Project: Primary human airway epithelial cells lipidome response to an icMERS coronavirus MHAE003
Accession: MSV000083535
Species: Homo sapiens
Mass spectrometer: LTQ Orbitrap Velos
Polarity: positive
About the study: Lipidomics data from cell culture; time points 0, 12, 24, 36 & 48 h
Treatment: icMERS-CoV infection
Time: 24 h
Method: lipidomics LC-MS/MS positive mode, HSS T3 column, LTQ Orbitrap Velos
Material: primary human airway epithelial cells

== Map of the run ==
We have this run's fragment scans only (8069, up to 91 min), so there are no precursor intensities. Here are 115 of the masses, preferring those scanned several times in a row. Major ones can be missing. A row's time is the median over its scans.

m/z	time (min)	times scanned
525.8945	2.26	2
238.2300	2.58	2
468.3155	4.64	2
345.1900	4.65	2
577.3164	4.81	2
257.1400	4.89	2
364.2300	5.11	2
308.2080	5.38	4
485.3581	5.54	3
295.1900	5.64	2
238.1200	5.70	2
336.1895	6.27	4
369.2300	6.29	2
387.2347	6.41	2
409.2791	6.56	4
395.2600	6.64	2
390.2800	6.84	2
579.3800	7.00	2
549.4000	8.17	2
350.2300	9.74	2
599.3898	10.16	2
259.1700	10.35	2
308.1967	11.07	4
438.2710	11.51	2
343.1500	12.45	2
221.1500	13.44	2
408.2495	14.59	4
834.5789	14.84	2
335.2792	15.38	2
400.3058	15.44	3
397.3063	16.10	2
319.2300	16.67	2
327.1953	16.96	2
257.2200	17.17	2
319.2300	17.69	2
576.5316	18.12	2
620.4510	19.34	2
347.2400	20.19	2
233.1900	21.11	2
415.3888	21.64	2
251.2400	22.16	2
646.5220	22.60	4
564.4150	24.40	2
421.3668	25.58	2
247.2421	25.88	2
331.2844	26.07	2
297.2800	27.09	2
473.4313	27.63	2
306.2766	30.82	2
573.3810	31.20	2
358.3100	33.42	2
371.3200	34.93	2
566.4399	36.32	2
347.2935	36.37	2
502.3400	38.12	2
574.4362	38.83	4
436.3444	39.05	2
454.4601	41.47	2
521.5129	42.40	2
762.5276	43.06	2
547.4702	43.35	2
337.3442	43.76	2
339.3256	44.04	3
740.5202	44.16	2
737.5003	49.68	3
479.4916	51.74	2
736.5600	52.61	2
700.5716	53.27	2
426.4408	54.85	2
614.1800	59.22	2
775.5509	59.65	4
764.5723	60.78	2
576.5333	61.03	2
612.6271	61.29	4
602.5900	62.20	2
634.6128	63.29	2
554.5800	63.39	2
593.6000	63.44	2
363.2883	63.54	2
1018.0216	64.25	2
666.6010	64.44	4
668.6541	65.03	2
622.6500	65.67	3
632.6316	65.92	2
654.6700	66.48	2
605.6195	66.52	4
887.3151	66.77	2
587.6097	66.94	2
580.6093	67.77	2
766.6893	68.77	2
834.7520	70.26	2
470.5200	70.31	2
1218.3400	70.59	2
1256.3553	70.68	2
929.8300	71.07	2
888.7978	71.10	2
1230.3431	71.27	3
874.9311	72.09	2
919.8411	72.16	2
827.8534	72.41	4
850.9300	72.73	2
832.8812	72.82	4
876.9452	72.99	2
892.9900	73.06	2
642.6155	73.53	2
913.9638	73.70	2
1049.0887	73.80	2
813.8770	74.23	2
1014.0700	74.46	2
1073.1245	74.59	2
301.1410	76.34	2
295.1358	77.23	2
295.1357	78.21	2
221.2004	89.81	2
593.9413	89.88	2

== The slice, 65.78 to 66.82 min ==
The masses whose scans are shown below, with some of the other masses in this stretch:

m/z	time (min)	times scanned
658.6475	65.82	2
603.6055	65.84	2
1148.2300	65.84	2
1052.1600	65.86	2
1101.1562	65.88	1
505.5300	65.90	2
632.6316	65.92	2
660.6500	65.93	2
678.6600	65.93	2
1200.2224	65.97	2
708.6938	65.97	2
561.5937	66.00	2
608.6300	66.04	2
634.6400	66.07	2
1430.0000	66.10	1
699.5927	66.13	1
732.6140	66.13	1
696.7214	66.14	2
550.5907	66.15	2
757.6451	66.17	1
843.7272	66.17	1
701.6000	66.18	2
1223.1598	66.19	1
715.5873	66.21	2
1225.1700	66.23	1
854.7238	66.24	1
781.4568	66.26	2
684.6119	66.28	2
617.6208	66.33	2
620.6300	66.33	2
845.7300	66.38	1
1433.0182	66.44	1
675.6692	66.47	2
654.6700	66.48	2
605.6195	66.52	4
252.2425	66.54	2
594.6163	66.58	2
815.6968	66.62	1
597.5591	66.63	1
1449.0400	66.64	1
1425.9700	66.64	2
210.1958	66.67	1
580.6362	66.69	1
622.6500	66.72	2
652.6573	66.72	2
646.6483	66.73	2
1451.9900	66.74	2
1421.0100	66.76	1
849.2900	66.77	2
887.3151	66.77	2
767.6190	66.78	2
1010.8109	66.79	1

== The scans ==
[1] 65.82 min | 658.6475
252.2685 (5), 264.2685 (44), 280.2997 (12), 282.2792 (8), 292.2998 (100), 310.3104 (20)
[M+H-H2O]+ of Cer 44:2;O2, C44H85NO3 (rule-based lipid annotation).
Peaks: m/z 310.3104 C20H40NO+; m/z 292.2998 C20H38N+; m/z 282.2792 C18H36NO+; m/z 280.2997 C19H38N+; m/z 264.2685 C18H34N+; m/z 252.2685 C17H34N+

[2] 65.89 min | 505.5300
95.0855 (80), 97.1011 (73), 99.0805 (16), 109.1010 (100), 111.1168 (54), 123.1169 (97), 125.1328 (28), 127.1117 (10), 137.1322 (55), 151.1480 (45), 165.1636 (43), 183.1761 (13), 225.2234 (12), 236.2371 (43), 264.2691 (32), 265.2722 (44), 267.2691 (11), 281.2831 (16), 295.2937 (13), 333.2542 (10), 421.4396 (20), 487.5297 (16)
Likely formula C35H68O ([M+H]+, ion C35H69O+).
Peaks: m/z 421.4396 C29H57O+ (loss of C6H12); m/z 281.2831 C19H37O+; m/z 267.2691 C18H35O+; m/z 165.1636 C12H21+; m/z 151.1480 C11H19+; m/z 137.1322 C10H17+; m/z 127.1117 C8H15O+; m/z 125.1328 C9H17+; m/z 123.1169 C9H15+; m/z 111.1168 C8H15+; m/z 109.1010 C8H13+; m/z 99.0805 C6H11O+; m/z 97.1011 C7H13+; m/z 95.0855 C7H11+
Candidates for C35H68O [M+H]+, with the chance of each: pentatriacont-26-en-2-one, CCCCCCCCC=CCCCCCCCCCCCCCCCCCCCCCCCC(C)=O (0.07); pentatriacont-9-en-18-one, CCCCCCCCC=CCCCCCCCC(=O)CCCCCCCCCCCCCCCCC (0.06); other (0.87)

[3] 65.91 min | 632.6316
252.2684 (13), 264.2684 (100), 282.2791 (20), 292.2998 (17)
The fragments point to ceramide: Cer 18:1;O2/24:0, C42H83NO3, [M+H-H2O]+.
Peaks: m/z 292.2998 C20H38N+; m/z 282.2791 C18H36NO+; m/z 264.2684 C18H34N+; m/z 252.2684 C17H34N+

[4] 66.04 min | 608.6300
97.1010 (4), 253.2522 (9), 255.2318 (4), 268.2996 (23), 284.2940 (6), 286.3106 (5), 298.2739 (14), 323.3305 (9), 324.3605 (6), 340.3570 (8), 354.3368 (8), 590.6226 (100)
Likely formula C40H81NO2 ([M+H]+, ion C40H82NO2+). Likely class: Fatty Acyls.
Peaks: m/z 590.6226 C40H80NO+ (loss of H2O); m/z 354.3368 C22H44NO2+; m/z 340.3570 C22H46NO+; m/z 324.3605 C22H46N+; m/z 323.3305 C22H43O+; m/z 298.2739 C18H36NO2+; m/z 286.3106 C18H40NO+; m/z 284.2940 C18H38NO+; m/z 268.2996 C18H38N+; m/z 255.2318 C16H31O2+; m/z 253.2522 C17H33O+; m/z 97.1010 C7H13+

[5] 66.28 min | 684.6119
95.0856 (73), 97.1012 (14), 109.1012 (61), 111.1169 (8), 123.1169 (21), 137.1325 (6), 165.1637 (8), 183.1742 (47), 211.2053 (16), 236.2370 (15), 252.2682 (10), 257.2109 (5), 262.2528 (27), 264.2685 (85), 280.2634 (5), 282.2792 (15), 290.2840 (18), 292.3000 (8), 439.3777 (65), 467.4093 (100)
Ion formula C41H82NO6+; adduct and structure open. Likely class: Glycerolipids.
Peaks: m/z 467.4093 C29H55O4+; m/z 439.3777 C27H51O4+; m/z 292.3000 C20H38N+; m/z 290.2840 C20H36N+; m/z 282.2792 C18H36NO+; m/z 280.2634 C18H34NO+; m/z 264.2685 C18H34N+; m/z 262.2528 C18H32N+; m/z 257.2109 C15H29O3+; m/z 252.2682 C17H34N+; m/z 236.2370 C16H30N+; m/z 211.2053 C14H27O+; m/z 183.1742 C12H23O+; m/z 165.1637 C12H21+; m/z 137.1325 C10H17+; m/z 123.1169 C9H15+; m/z 111.1169 C8H15+; m/z 109.1012 C8H13+; m/z 97.1012 C7H13+; m/z 95.0856 C7H11+

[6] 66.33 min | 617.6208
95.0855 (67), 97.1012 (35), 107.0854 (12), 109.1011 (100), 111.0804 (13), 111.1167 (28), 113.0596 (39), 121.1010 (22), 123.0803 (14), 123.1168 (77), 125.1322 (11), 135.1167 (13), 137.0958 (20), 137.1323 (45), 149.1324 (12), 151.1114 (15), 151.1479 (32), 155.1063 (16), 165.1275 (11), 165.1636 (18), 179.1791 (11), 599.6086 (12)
The ion is best explained as C42H81O2+.
Peaks: m/z 599.6086 C42H79O+ (loss of H2O); m/z 179.1791 C13H23+; m/z 165.1636 C12H21+; m/z 165.1275 C11H17O+; m/z 155.1063 C9H15O2+; m/z 151.1479 C11H19+; m/z 151.1114 C10H15O+; m/z 149.1324 C11H17+; m/z 137.1323 C10H17+; m/z 137.0958 C9H13O+; m/z 135.1167 C10H15+; m/z 125.1322 C9H17+; m/z 123.1168 C9H15+; m/z 123.0803 C8H11O+; m/z 121.1010 C9H13+; m/z 113.0596 C6H9O2+; m/z 111.1167 C8H15+; m/z 111.0804 C7H11O+; m/z 109.1011 C8H13+; m/z 107.0854 C8H11+; m/z 97.1012 C7H13+; m/z 95.0855 C7H11+

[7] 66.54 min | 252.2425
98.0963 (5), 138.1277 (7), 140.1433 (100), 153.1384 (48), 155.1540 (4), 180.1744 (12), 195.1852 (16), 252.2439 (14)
Likely formula C15H29N3 ([M+H]+, ion C15H30N3+).
Peaks: m/z 252.2439 C15H30N3+ (precursor); m/z 195.1852 C12H23N2+ (loss of C3H7N); m/z 180.1744 C12H22N+ (loss of C3H8N2); m/z 155.1540 C9H19N2+ (loss of C6H11N); m/z 153.1384 C9H17N2+ (loss of C6H13N); m/z 140.1433 C9H18N+ (loss of C6H12N2); m/z 138.1277 C9H16N+ (loss of C6H14N2); m/z 98.0963 C6H12N+ (loss of C9H18N2)

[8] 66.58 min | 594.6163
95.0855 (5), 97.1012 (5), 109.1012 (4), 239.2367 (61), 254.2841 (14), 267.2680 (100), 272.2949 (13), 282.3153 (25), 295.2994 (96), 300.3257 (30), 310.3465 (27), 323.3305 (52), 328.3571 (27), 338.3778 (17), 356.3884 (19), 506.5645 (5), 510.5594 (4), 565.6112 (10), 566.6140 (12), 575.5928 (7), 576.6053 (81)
Likely formula C39H79NO2 ([M+H]+, ion C39H80NO2+).
Peaks: m/z 576.6053 C39H78NO+ (loss of H2O); m/z 510.5594 C34H72NO+ (loss of C5H8O); m/z 506.5645 C35H72N+ (loss of C4H8O2); m/z 356.3884 C23H50NO+; m/z 338.3778 C23H48N+; m/z 328.3571 C21H46NO+; m/z 323.3305 C22H43O+; m/z 310.3465 C21H44N+; m/z 300.3257 C19H42NO+; m/z 295.2994 C20H39O+; m/z 282.3153 C19H40N+; m/z 272.2949 C17H38NO+; m/z 267.2680 C18H35O+; m/z 254.2841 C17H36N+; m/z 239.2367 C16H31O+; m/z 109.1012 C8H13+; m/z 97.1012 C7H13+; m/z 95.0855 C7H11+

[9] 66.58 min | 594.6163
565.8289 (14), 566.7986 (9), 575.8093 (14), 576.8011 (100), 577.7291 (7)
Ion formula C39H80NO2+; adduct and structure open. This scan alone may not settle the call.

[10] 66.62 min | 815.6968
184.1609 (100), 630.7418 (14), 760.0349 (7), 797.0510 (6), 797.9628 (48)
Ion formula C47H96N2O6P+; adduct and structure open. This scan alone may not settle the call. Much of the strong signal is not assigned to this ion.

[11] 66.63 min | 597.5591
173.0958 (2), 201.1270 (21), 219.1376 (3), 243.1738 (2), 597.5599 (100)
Ranked ion formulas (unconfirmed): C41H73O2+ 0.89. If right, neutral C41H72O2, [M+H]+. Assuming C41H73O2+: assigned ions: 243.1738 C17H23O+, 219.1376 C14H19O2+, 201.1270 C14H17O+, 173.0958 C12H13O+.

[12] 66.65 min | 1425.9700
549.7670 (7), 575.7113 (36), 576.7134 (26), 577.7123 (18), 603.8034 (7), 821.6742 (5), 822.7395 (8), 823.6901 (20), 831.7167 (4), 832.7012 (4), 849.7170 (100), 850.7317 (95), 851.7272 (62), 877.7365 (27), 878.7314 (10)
Tentative composition C77H144NaO17P2+. This scan alone may not settle the call. Much of the strong signal is not assigned to this ion.

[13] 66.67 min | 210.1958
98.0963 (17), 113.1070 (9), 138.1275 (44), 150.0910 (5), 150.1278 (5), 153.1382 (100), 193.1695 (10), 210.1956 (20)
Likely formula C12H23N3 ([M+H]+, ion C12H24N3+).
Peaks: m/z 210.1956 C12H24N3+ (precursor); m/z 193.1695 C12H21N2+ (loss of NH3); m/z 153.1382 C9H17N2+ (loss of C3H7N); m/z 150.1278 C10H16N+ (loss of C2H8N2); m/z 138.1275 C9H16N+ (loss of C3H8N2); m/z 113.1070 C6H13N2+ (loss of C6H11N); m/z 98.0963 C6H12N+ (loss of C6H12N2)

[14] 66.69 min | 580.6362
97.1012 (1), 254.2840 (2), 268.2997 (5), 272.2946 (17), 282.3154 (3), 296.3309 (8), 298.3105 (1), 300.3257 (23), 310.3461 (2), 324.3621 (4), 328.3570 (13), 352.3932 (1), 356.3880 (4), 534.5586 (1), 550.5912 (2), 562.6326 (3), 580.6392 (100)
Likely formula C39H81NO ([M+H]+, ion C39H82NO+).
Peaks: m/z 580.6392 C39H82NO+ (precursor); m/z 550.5912 C37H76NO+ (loss of C2H6); m/z 356.3880 C23H50NO+; m/z 352.3932 C24H50N+; m/z 328.3570 C21H46NO+; m/z 324.3621 C22H46N+; m/z 310.3461 C21H44N+; m/z 300.3257 C19H42NO+; m/z 298.3105 C19H40NO+; m/z 296.3309 C20H42N+; m/z 282.3154 C19H40N+; m/z 272.2946 C17H38NO+; m/z 268.2997 C18H38N+; m/z 254.2840 C17H36N+; m/z 97.1012 C7H13+

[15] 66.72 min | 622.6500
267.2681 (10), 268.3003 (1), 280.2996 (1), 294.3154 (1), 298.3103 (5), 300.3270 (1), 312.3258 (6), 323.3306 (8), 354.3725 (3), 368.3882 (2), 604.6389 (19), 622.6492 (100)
Likely formula C41H83NO2 ([M+H]+, ion C41H84NO2+).
Peaks: m/z 622.6492 C41H84NO2+ (precursor); m/z 604.6389 C41H82NO+ (loss of H2O); m/z 368.3882 C24H50NO+; m/z 354.3725 C23H48NO+; m/z 323.3306 C22H43O+; m/z 312.3258 C20H42NO+; m/z 300.3270 C19H42NO+; m/z 298.3103 C19H40NO+; m/z 294.3154 C20H40N+; m/z 280.2996 C19H38N+; m/z 268.3003 C18H38N+; m/z 267.2681 C18H35O+

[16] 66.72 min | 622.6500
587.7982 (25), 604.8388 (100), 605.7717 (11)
Ion formula C41H84NO2+; adduct and structure open. This scan alone may not settle the call.

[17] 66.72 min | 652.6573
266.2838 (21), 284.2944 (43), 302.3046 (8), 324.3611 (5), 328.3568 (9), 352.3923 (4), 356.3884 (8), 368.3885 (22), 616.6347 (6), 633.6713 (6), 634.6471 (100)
C42H85NO3, seen as [M+H]+: Cer 42:0;O2. Belongs to ceramide.
Peaks: m/z 634.6471 C42H84NO2+ (loss of H2O); m/z 616.6347 C42H82NO+ (loss of 2 H2O); m/z 368.3885 C24H50NO+; m/z 302.3046 C18H40NO2+; m/z 284.2944 C18H38NO+; m/z 266.2838 C18H36N+

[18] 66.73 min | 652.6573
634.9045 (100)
Tentative composition C42H86NO3+.

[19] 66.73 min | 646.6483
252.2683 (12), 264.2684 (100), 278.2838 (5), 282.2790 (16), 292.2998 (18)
Fragments are those of a ceramide. Mass fits Cer 18:1;O2/25:0, C43H85NO3, as [M+H-H2O]+.
Peaks: m/z 292.2998 C20H38N+; m/z 282.2790 C18H36NO+; m/z 278.2838 C19H36N+; m/z 264.2684 C18H34N+; m/z 252.2683 C17H34N+

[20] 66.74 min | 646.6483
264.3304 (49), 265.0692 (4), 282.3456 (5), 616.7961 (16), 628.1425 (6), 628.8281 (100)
Tentative composition C43H84NO2+. This scan alone may not settle the call. Much of the strong signal is not assigned to this ion.

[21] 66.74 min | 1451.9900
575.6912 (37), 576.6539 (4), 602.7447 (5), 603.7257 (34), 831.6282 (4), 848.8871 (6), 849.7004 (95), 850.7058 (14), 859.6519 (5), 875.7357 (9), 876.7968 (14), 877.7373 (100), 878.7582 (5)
Tentative composition C79H146NaO17P2+. This scan alone may not settle the call. Much of the strong signal is not assigned to this ion.

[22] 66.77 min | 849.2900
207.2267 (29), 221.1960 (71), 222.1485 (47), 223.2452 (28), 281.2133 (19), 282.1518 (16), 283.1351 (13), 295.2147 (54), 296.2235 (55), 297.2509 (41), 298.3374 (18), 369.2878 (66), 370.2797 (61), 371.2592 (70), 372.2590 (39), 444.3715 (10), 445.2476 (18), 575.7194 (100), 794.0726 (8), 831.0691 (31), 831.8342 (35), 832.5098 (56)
Reads as siloxane background ion. This scan alone may not settle the call.

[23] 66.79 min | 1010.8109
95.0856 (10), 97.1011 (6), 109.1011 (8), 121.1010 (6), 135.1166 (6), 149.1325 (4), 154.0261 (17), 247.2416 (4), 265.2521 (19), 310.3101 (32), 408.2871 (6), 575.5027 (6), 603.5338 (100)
Likely formula C59H112NO9P ([M+H]+, ion C59H113NO9P+).
Peaks: m/z 603.5338 C39H71O4+; m/z 575.5027 C37H67O4+; m/z 310.3101 C20H40NO+; m/z 265.2521 C18H33O+; m/z 247.2416 C18H31+; m/z 154.0261 C3H9NO4P+; m/z 149.1325 C11H17+; m/z 135.1166 C10H15+; m/z 121.1010 C9H13+; m/z 109.1011 C8H13+; m/z 97.1011 C7H13+; m/z 95.0856 C7H11+
Candidates for C59H112NO9P [M+H]+, with the chance of each: CCCCCCCCC=CCCCCCCCC(=O)OCC(COP(=O)(O)OCCNC(=O)CCCCCCCCCCCCCCCCC)OC(=O)CCCCCCCC=CCCCCCCCC (0.44); other (0.56)

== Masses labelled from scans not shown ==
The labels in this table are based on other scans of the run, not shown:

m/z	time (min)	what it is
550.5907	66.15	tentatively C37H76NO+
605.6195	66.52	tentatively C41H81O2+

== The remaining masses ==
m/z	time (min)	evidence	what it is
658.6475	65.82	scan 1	Cer 44:2;O2, C44H85NO3 [M+H-H2O]+
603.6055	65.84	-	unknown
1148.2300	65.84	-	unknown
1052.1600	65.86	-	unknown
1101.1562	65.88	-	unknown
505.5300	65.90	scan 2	probably C35H68O [M+H]+
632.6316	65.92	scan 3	Cer 18:1;O2/24:0, C42H83NO3 [M+H-H2O]+
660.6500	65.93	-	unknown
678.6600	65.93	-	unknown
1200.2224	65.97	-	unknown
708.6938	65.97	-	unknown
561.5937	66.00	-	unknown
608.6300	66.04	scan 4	probably C40H81NO2 [M+H]+
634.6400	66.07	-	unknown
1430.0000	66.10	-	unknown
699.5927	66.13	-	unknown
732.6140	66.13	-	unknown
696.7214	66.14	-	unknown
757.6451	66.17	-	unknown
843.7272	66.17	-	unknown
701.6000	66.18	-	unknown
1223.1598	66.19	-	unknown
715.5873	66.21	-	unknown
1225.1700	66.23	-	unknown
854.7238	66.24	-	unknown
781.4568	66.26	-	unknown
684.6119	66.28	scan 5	C41H82NO6+
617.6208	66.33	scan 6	C42H81O2+
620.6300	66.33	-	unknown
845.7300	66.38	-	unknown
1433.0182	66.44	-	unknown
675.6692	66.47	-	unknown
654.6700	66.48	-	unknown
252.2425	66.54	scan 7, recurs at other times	probably C15H29N3 [M+H]+ (perhaps background, or a peak's tail)
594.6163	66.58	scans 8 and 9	probably C39H79NO2 [M+H]+
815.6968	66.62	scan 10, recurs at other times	probably C47H96N2O6P+ (the spectrum may be mixed) (perhaps background, or a peak's tail)
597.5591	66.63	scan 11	unknown
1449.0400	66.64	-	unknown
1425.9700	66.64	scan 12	tentatively C77H144NaO17P2+ (the spectrum may be mixed)
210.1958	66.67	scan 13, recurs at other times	probably C12H23N3 [M+H]+ (perhaps background, or a peak's tail)
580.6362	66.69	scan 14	probably C39H81NO [M+H]+
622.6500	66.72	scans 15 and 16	probably C41H83NO2 [M+H]+
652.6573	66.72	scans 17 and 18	putatively Cer 42:0;O2, C42H85NO3 [M+H]+
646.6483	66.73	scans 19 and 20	Cer 18:1;O2/25:0, C43H85NO3 [M+H-H2O]+
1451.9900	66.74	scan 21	tentatively C79H146NaO17P2+ (the spectrum may be mixed)
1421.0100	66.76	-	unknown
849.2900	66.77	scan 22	probably a siloxane background ion
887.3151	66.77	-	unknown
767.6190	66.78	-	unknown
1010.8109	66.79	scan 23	probably C59H112NO9P [M+H]+